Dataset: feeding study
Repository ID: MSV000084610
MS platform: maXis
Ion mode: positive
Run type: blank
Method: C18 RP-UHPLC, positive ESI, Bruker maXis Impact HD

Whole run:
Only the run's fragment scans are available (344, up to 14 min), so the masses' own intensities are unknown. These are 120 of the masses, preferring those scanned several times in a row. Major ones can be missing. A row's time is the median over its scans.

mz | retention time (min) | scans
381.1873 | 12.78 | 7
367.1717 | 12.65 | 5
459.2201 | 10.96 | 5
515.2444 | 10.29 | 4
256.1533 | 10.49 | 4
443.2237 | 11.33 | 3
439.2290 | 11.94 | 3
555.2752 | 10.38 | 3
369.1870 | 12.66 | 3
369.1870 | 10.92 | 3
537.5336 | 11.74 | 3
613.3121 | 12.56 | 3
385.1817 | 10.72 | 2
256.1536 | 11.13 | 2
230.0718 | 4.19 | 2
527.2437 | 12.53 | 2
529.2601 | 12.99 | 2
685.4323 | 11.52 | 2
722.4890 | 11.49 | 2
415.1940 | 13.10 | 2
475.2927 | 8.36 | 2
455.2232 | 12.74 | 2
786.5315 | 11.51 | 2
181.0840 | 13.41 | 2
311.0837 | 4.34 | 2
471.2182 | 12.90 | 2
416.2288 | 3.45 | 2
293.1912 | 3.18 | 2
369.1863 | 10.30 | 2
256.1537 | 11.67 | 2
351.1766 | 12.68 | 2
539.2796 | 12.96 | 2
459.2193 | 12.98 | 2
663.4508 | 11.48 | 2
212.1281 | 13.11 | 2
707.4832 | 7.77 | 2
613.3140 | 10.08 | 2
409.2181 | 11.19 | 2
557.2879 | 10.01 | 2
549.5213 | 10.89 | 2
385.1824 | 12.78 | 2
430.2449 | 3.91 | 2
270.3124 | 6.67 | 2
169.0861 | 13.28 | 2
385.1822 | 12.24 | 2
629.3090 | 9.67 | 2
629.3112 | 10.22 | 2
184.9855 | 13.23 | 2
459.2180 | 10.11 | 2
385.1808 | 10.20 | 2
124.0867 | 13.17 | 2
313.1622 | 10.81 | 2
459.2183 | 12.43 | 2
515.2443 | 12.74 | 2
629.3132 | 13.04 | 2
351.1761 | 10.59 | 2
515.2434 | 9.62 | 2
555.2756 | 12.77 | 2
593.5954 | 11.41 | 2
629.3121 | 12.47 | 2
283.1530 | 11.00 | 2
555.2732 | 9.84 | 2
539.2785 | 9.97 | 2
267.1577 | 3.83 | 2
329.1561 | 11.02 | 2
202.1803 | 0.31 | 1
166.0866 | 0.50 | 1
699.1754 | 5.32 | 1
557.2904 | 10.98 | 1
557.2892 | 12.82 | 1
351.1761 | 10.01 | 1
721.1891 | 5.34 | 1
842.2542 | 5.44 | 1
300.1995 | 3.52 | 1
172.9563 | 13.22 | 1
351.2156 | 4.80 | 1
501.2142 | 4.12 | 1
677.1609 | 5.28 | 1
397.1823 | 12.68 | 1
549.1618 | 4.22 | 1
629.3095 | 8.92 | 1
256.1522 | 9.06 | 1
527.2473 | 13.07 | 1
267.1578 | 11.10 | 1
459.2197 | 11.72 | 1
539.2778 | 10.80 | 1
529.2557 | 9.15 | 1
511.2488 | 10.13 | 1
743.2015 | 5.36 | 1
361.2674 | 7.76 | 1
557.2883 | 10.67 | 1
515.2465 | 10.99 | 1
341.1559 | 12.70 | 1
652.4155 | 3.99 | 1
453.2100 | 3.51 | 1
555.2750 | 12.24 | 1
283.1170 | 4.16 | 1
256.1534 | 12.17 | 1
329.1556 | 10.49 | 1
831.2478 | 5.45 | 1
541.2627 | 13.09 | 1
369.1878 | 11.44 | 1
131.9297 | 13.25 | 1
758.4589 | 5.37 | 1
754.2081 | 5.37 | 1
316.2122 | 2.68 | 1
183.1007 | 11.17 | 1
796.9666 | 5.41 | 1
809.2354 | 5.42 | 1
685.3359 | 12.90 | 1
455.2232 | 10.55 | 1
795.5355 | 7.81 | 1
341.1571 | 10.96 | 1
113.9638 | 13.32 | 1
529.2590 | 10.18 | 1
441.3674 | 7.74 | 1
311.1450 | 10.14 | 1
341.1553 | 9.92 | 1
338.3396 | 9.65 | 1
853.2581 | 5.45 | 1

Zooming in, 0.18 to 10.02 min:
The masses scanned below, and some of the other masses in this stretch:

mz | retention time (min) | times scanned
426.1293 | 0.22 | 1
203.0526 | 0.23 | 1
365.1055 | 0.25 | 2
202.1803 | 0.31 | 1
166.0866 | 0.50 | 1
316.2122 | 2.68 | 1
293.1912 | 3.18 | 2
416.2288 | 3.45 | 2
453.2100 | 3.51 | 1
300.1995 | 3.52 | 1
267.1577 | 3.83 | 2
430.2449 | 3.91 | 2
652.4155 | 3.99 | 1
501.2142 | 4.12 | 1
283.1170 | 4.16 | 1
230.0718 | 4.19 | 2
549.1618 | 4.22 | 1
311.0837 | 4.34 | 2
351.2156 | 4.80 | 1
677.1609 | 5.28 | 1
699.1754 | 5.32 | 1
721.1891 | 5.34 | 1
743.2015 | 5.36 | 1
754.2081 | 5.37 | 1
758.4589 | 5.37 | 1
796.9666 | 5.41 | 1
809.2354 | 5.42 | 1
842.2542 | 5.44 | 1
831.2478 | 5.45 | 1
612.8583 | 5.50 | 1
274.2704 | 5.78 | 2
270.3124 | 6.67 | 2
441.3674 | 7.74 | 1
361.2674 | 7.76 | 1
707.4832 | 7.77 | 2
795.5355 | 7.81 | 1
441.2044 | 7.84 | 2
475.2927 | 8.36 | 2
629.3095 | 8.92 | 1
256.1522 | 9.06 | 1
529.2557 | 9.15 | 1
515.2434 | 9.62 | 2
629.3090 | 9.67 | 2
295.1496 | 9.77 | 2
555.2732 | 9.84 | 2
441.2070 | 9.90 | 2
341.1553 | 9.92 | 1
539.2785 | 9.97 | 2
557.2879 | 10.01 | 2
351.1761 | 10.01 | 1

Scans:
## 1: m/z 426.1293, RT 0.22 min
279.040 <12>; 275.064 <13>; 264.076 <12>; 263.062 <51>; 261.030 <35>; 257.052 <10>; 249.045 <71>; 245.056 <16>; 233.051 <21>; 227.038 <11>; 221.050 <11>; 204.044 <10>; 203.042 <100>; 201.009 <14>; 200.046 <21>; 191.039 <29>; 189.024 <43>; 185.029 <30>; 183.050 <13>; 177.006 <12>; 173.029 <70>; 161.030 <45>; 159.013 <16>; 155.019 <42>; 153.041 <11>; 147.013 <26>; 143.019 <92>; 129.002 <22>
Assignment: Mass differences fit C6H10O5 to 264.076. Formula candidates: C18H26ClNNaO7+ 0.10.

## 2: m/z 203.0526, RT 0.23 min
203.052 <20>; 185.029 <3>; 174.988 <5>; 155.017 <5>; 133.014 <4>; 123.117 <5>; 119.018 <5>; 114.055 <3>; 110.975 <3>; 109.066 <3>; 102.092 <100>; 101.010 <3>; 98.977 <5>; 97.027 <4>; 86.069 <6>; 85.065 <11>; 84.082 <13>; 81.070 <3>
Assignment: No confident match or formula.

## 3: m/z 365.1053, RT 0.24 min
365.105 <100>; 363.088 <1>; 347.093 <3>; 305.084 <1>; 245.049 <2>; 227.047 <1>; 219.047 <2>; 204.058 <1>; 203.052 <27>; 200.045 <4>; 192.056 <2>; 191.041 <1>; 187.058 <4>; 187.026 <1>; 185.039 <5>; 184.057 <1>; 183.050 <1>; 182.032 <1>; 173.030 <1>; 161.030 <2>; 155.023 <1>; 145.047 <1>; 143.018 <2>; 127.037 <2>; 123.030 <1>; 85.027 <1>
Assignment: Ion C12H22NaO11+, likely [M+Na]+ of C12H22O11; structure open.
Possible structures for C12H22O11 [M+Na]+ (probability):
  beta-Galf-(1->4)-Galp, OCC(O)C1OC(OC2C(CO)OC(O)C(O)C2O)C(O)C1O, p=6%
  OC1C(O)C(O)C(OC2C(O)C(O)C(O)C(O)C2O)C(O)C1O, p=4%
  other, p=90%
Assigned peaks:
  365.105 C12H22NaO11+ precursor
  347.093 C12H20NaO10+ (loss of H2O)
  305.084 C10H18NaO9+ (loss of C2H4O2)
  245.049 C6H13O10+
  219.047 C6H12NaO7+
  203.052 C6H12NaO6+
  187.058 C6H12NaO5+
  127.037 C4H8NaO3+

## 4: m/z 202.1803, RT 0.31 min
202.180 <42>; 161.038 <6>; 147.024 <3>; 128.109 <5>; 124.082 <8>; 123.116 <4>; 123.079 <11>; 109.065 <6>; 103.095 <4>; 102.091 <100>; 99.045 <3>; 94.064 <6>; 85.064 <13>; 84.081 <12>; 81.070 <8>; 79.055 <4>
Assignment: [M+H]+ of C11H23NO2. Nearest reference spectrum 4-Hydroxy-1-(2-hydroxyethyl)-2,2,6,6-tetramethylpiperidine, CC1(C)CC(O)CC(C)(C)N1CCO; the fit is partial, so an isomer is as likely.
Assigned peaks:
  202.180 C11H24NO2+ precursor
  123.116 C9H15+
  102.091 C5H12NO+
  85.064 C5H9O+
  84.081 C5H10N+
  81.070 C6H9+

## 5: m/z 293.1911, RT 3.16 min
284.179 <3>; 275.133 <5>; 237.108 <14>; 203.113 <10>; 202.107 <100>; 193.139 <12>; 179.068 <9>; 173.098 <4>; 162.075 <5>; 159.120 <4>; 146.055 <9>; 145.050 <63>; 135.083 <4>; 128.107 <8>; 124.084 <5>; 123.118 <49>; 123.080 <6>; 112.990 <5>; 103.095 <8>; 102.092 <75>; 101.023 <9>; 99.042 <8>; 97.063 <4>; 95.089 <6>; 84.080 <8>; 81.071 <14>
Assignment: Small ions: 123.118 C9H15+, 84.080 C5H10N+, 81.071 C6H9+.

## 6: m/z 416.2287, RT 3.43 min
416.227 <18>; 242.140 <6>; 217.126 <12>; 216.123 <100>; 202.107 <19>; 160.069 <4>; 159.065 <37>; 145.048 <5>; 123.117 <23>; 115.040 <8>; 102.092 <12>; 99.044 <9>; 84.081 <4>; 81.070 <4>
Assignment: Ion C20H34NO8+, likely [M+H]+ of C20H33NO8; structure open.
Possible structures for C20H33NO8 [M+H]+ (probability):
  COC(=O)CCC(=O)OCCN1C(C)(C)CC(OC(=O)CCC(=O)O)CC1(C)C (in silico), p=17%
  other, p=83%
Assigned peaks:
  416.227 C20H34NO8+ precursor
  242.140 C12H20NO4+
  216.123 C10H18NO4+
  202.107 C9H16NO4+
  159.065 C7H11O4+
  145.048 C6H9O4+
  123.117 C9H15+
  115.040 C5H7O3+
  102.092 C5H12NO+
  99.044 C5H7O2+

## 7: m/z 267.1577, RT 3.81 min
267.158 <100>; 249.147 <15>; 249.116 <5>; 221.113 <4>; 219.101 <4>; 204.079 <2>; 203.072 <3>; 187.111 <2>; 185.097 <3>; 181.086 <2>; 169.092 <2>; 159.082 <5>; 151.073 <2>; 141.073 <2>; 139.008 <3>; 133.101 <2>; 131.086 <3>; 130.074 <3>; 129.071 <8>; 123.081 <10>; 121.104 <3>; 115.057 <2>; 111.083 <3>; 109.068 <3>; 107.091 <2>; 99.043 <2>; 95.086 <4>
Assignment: Tentative composition C15H23O4+.
Possible structures for C15H22O4 [M+H]+ (probability):
  Sambucinol, CC1=CC23OC4C(O)CC(C)(C4(CO)O2)C3(C)CC1, p=14%
  Leptospermone, CC(C)CC(=O)C1C(=O)C(C)(C)C(=O)C(C)(C)C1=O, p=4%
  other, p=82%
Assigned peaks:
  267.158 C15H23O4+ precursor
  249.147 C15H21O3+ (loss of H2O)
  219.101 C13H15O3+
  187.111 C13H15O+
  185.097 C13H13O+
  133.101 C10H13+
  131.086 C10H11+
  129.071 C10H9+
  99.043 C5H7O2+
  95.086 C7H11+

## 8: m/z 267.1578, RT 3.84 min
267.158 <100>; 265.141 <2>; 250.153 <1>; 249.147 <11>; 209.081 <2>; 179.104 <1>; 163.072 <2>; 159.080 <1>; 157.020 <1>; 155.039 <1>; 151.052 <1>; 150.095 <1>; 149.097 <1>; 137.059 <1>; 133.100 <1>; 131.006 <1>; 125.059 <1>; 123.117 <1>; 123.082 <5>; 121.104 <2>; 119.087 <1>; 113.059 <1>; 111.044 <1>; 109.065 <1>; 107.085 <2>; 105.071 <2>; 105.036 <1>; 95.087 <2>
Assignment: Tentative composition C15H23O4+.
Assigned peaks:
  267.158 C15H23O4+ precursor
  249.147 C15H21O3+ (loss of H2O)
  149.097 C10H13O+
  133.100 C10H13+
  125.059 C7H9O2+
  123.117 C9H15+
  119.087 C9H11+
  113.059 C6H9O2+
  111.044 C6H7O2+
  109.065 C7H9O+
  107.085 C8H11+
  105.071 C8H9+
  95.087 C7H11+

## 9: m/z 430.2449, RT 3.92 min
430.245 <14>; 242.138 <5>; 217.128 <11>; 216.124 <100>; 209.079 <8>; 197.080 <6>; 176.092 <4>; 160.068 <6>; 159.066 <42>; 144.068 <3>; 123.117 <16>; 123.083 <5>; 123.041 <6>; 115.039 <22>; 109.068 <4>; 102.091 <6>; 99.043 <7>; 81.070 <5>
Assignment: [M+H]+ of C21H35NO8, probably COC(=O)CCC(=O)OCCN1C(C)(C)CC(OC(=O)CCC(=O)OC)CC1(C)C. Class: Carboxylic acids and derivatives.
Possible structures for C21H35NO8 [M+H]+ (probability):
  COC(=O)CCC(=O)OCCN1C(C)(C)CC(OC(=O)CCC(=O)OC)CC1(C)C, p=77%
  other, p=23%
Assigned peaks:
  430.245 C21H36NO8+ precursor
  242.138 C12H20NO4+
  216.124 C10H18NO4+
  159.066 C7H11O4+
  123.117 C9H15+
  115.039 C5H7O3+
  102.091 C5H12NO+
  99.043 C5H7O2+
  81.070 C6H9+

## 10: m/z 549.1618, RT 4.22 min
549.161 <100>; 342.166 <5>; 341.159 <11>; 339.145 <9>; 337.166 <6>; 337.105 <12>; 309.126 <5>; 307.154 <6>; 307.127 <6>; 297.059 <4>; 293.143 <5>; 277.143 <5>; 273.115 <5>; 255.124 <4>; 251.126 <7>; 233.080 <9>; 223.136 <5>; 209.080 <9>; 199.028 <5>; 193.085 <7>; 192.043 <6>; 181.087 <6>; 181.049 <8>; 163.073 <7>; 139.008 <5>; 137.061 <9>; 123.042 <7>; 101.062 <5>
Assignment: Tentative composition C24H30NaO13+. This ion alone may not settle the call.
Assigned peaks:
  549.161 C24H30NaO13+ precursor
  339.145 C17H23O7+
  337.105 C18H18NaO5+
  273.115 C9H21O9+
  181.049 C9H9O4+
  163.073 C8H12NaO2+

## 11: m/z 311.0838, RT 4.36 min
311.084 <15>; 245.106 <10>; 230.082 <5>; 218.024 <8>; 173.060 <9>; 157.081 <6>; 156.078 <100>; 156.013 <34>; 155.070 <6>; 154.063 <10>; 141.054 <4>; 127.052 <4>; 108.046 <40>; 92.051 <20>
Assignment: [M+H]+ of C12H14N4O4S; best candidate, uncertain: Sulfadimethoxine, COc1cc(NS(=O)(=O)c2ccc(N)cc2)nc(OC)n1. Class: Benzene and substituted derivatives. A better scan would help confirm this.
Possible structures for C12H14N4O4S [M+H]+ (probability):
  Sulfadimethoxine, COc1cc(NS(=O)(=O)c2ccc(N)cc2)nc(OC)n1, p=67%
  sulphamoprine, COc1cc(OC)nc(NS(=O)(=O)c2ccc(N)cc2)n1, p=8%
  Sulfadoxine, COc1ncnc(NS(=O)(=O)c2ccc(N)cc2)c1OC, p=4%
  other, p=21%
Assigned peaks:
  311.084 C12H15N4O4S+ precursor
  245.106 C12H13N4O2+ (loss of H2O2S)
  218.024 C6H8N3O4S+ (loss of C6H7N)
  156.013 C6H6NO2S+
  155.070 C8H11O3+
  141.054 C7H9O3+
  108.046 C6H6NO+
  92.051 C6H6N+

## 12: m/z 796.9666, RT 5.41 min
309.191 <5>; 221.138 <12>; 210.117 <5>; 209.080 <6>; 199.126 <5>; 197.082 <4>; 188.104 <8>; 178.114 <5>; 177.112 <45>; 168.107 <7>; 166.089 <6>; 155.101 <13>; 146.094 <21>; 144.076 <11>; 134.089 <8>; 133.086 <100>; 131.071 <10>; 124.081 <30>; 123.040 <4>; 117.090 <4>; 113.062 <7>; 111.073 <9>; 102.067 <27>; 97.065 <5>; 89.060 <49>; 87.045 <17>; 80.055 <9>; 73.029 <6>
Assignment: Small ions: 89.060 C4H9O2+, 87.045 C4H7O2+, 73.029 C3H5O2+.

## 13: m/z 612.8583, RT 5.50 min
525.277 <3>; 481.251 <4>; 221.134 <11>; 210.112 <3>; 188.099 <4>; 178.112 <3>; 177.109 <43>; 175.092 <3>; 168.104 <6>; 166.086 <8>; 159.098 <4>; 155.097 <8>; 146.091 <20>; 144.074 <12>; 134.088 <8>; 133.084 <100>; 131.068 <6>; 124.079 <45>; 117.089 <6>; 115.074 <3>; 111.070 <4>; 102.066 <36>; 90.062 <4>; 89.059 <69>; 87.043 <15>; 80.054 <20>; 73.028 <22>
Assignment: Small ions: 89.059 C4H9O2+, 87.043 C4H7O2+, 73.028 C3H5O2+.

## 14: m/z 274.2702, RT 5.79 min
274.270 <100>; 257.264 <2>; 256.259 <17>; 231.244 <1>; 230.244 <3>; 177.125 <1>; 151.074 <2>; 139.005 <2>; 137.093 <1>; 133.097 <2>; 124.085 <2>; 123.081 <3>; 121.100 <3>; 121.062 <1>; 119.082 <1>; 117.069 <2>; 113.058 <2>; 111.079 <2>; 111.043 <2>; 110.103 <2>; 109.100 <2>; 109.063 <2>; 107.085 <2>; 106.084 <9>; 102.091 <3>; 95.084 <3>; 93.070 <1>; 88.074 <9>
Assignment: Mass differences fit H2O to 256.259. Small ions: 88.074 C4H10NO+.

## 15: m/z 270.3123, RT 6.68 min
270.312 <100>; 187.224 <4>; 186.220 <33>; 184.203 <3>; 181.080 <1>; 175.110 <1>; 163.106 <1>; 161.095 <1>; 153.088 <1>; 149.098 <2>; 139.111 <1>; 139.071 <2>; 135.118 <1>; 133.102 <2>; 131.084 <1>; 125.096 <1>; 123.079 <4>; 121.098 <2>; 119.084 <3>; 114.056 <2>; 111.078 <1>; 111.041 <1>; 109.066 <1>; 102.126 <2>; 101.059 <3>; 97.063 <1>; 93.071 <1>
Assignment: Small ions: 102.126 C6H16N+.

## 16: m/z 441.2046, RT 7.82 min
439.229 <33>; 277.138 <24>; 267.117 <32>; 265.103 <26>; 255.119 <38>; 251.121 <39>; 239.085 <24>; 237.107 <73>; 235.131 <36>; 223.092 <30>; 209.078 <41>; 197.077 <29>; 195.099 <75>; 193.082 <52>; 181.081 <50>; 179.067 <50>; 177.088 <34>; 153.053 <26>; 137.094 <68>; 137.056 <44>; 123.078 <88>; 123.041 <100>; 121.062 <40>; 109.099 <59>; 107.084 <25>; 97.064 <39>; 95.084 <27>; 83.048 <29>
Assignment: Unknown.

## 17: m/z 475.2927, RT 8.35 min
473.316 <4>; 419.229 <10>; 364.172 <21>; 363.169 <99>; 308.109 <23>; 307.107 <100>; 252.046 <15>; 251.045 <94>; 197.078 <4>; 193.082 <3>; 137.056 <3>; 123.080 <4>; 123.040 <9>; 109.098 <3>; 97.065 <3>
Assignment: [M+H]+ of C28H43O4P; best candidate, uncertain: bis(2,4-ditert-butylphenyl) hydrogen phosphate, CC(C)(C)c1ccc(OP(=O)(O)Oc2ccc(C(C)(C)C)cc2C(C)(C)C)c(C(C)(C)C)c1. Class: Organic phosphoric acids and derivatives.
Possible structures for C28H43O4P [M+H]+ (probability):
  bis(2,4-ditert-butylphenyl) hydrogen phosphate, CC(C)(C)c1ccc(OP(=O)(O)Oc2ccc(C(C)(C)C)cc2C(C)(C)C)c(C(C)(C)C)c1, p=55%
  other, p=45%
Assigned peaks:
  363.169 C20H28O4P+
  307.107 C16H20O4P+
  251.045 C12H12O4P+

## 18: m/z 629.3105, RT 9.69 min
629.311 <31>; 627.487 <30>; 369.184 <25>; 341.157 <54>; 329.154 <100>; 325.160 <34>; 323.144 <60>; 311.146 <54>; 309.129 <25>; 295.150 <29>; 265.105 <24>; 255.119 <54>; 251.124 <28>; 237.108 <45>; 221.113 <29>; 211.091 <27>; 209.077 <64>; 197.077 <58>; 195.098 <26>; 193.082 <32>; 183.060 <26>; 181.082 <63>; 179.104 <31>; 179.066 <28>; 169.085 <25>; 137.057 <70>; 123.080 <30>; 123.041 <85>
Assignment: No annotation.

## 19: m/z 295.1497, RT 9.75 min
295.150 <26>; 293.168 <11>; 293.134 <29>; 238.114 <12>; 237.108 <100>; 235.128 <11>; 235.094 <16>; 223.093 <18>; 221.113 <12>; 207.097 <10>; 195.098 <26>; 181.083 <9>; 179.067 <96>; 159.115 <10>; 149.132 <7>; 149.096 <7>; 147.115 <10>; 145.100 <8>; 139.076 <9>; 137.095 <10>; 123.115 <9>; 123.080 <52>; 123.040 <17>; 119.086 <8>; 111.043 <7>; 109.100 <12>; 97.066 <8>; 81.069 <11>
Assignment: Small ions: 97.066 C6H9O+.

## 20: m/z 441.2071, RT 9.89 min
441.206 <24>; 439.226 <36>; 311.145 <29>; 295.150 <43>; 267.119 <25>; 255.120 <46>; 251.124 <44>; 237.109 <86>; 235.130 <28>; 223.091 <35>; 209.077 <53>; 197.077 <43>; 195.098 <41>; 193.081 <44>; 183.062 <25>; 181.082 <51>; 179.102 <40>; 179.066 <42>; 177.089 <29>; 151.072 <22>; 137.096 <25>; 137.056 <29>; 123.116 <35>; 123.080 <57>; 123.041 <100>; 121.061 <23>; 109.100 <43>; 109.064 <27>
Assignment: Tentative composition C20H34NaO9+. A better scan would help confirm this.
Assigned peaks:
  441.206 C20H34NaO9+ precursor
  311.145 C14H24NaO6+
  251.124 C12H20NaO4+
  151.072 C7H12NaO2+
  137.096 C9H13O+
  109.064 C7H9O+

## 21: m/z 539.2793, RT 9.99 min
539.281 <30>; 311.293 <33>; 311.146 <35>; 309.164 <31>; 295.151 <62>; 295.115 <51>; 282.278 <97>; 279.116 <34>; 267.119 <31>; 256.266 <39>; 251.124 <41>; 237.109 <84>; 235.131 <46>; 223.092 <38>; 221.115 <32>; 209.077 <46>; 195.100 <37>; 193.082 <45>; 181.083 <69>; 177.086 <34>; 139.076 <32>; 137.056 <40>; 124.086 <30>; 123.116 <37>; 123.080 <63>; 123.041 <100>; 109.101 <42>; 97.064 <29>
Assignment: Tentative composition C24H39N6O8+. This spectrum alone may not be enough to confirm it.
Possible structures for C24H38N6O8 [M+H]+ (probability):
  CC(C)C(NC(=O)C1CCCN1C(=O)CNC(=O)C1CC(O)CN1C(=O)C1CCCN1C(=O)CN)C(=O)O (in silico), p=11%
  other, p=89%
Assigned peaks:
  539.281 C24H39N6O8+ precursor
  282.278 C18H36NO+
  256.266 C16H34NO+
  139.076 C8H11O2+
  123.116 C9H15+
  109.101 C8H13+
  97.064 C6H9O+

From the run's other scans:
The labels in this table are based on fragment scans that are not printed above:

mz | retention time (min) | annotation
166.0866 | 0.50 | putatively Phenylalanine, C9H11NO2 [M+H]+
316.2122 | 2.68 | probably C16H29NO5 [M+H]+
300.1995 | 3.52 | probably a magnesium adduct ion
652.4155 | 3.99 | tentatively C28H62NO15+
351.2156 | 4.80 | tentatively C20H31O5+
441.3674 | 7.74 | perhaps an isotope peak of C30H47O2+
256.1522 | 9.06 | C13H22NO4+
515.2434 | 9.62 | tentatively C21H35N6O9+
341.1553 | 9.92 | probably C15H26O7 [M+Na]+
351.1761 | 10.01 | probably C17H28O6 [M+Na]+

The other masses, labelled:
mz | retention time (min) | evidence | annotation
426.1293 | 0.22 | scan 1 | unknown
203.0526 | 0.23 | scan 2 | unknown
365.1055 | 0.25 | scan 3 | probably C12H22O11 [M+Na]+
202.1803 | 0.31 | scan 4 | tentatively 4-Hydroxy-1-(2-hydroxyethyl)-2,2,6,6-tetramethylpiperidine or an isomer, C11H23NO2 [M+H]+, usually a lab contaminant
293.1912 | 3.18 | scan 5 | unknown
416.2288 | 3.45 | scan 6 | probably C20H33NO8 [M+H]+
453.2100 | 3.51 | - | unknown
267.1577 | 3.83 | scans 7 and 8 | tentatively C15H23O4+
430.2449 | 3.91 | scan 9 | likely COC(=O)CCC(=O)OCCN1C(C)(C)CC(OC(=O)CCC(=O)OC)CC1(C)C, C21H35NO8 [M+H]+, usually a lab contaminant
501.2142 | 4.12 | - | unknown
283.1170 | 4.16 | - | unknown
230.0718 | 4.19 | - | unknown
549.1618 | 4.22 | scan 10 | tentatively C24H30NaO13+
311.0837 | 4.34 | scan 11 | tentatively Sulfadimethoxine, C12H14N4O4S [M+H]+, often an added standard
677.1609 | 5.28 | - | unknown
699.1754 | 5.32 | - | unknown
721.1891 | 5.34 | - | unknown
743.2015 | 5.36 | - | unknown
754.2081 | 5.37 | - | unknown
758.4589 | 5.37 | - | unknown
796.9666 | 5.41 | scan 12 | unknown
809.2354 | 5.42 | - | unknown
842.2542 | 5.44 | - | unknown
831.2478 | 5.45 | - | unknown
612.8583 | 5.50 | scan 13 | unknown
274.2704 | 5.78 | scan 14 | unknown
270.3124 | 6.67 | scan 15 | unknown
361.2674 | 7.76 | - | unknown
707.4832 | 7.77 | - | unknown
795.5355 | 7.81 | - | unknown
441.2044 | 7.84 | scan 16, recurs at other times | unknown (perhaps background, or a peak's tail)
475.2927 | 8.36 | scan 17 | tentatively bis(2,4-ditert-butylphenyl) hydrogen phosphate, C28H43O4P [M+H]+, usually a lab contaminant
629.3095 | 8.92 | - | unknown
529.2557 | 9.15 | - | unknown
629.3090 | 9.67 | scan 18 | unknown
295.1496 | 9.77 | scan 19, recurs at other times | unknown (perhaps background, or a peak's tail)
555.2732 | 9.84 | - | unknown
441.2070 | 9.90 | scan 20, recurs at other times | tentatively C20H34NaO9+ (perhaps background, or a peak's tail)
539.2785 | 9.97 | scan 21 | tentatively C24H39N6O8+
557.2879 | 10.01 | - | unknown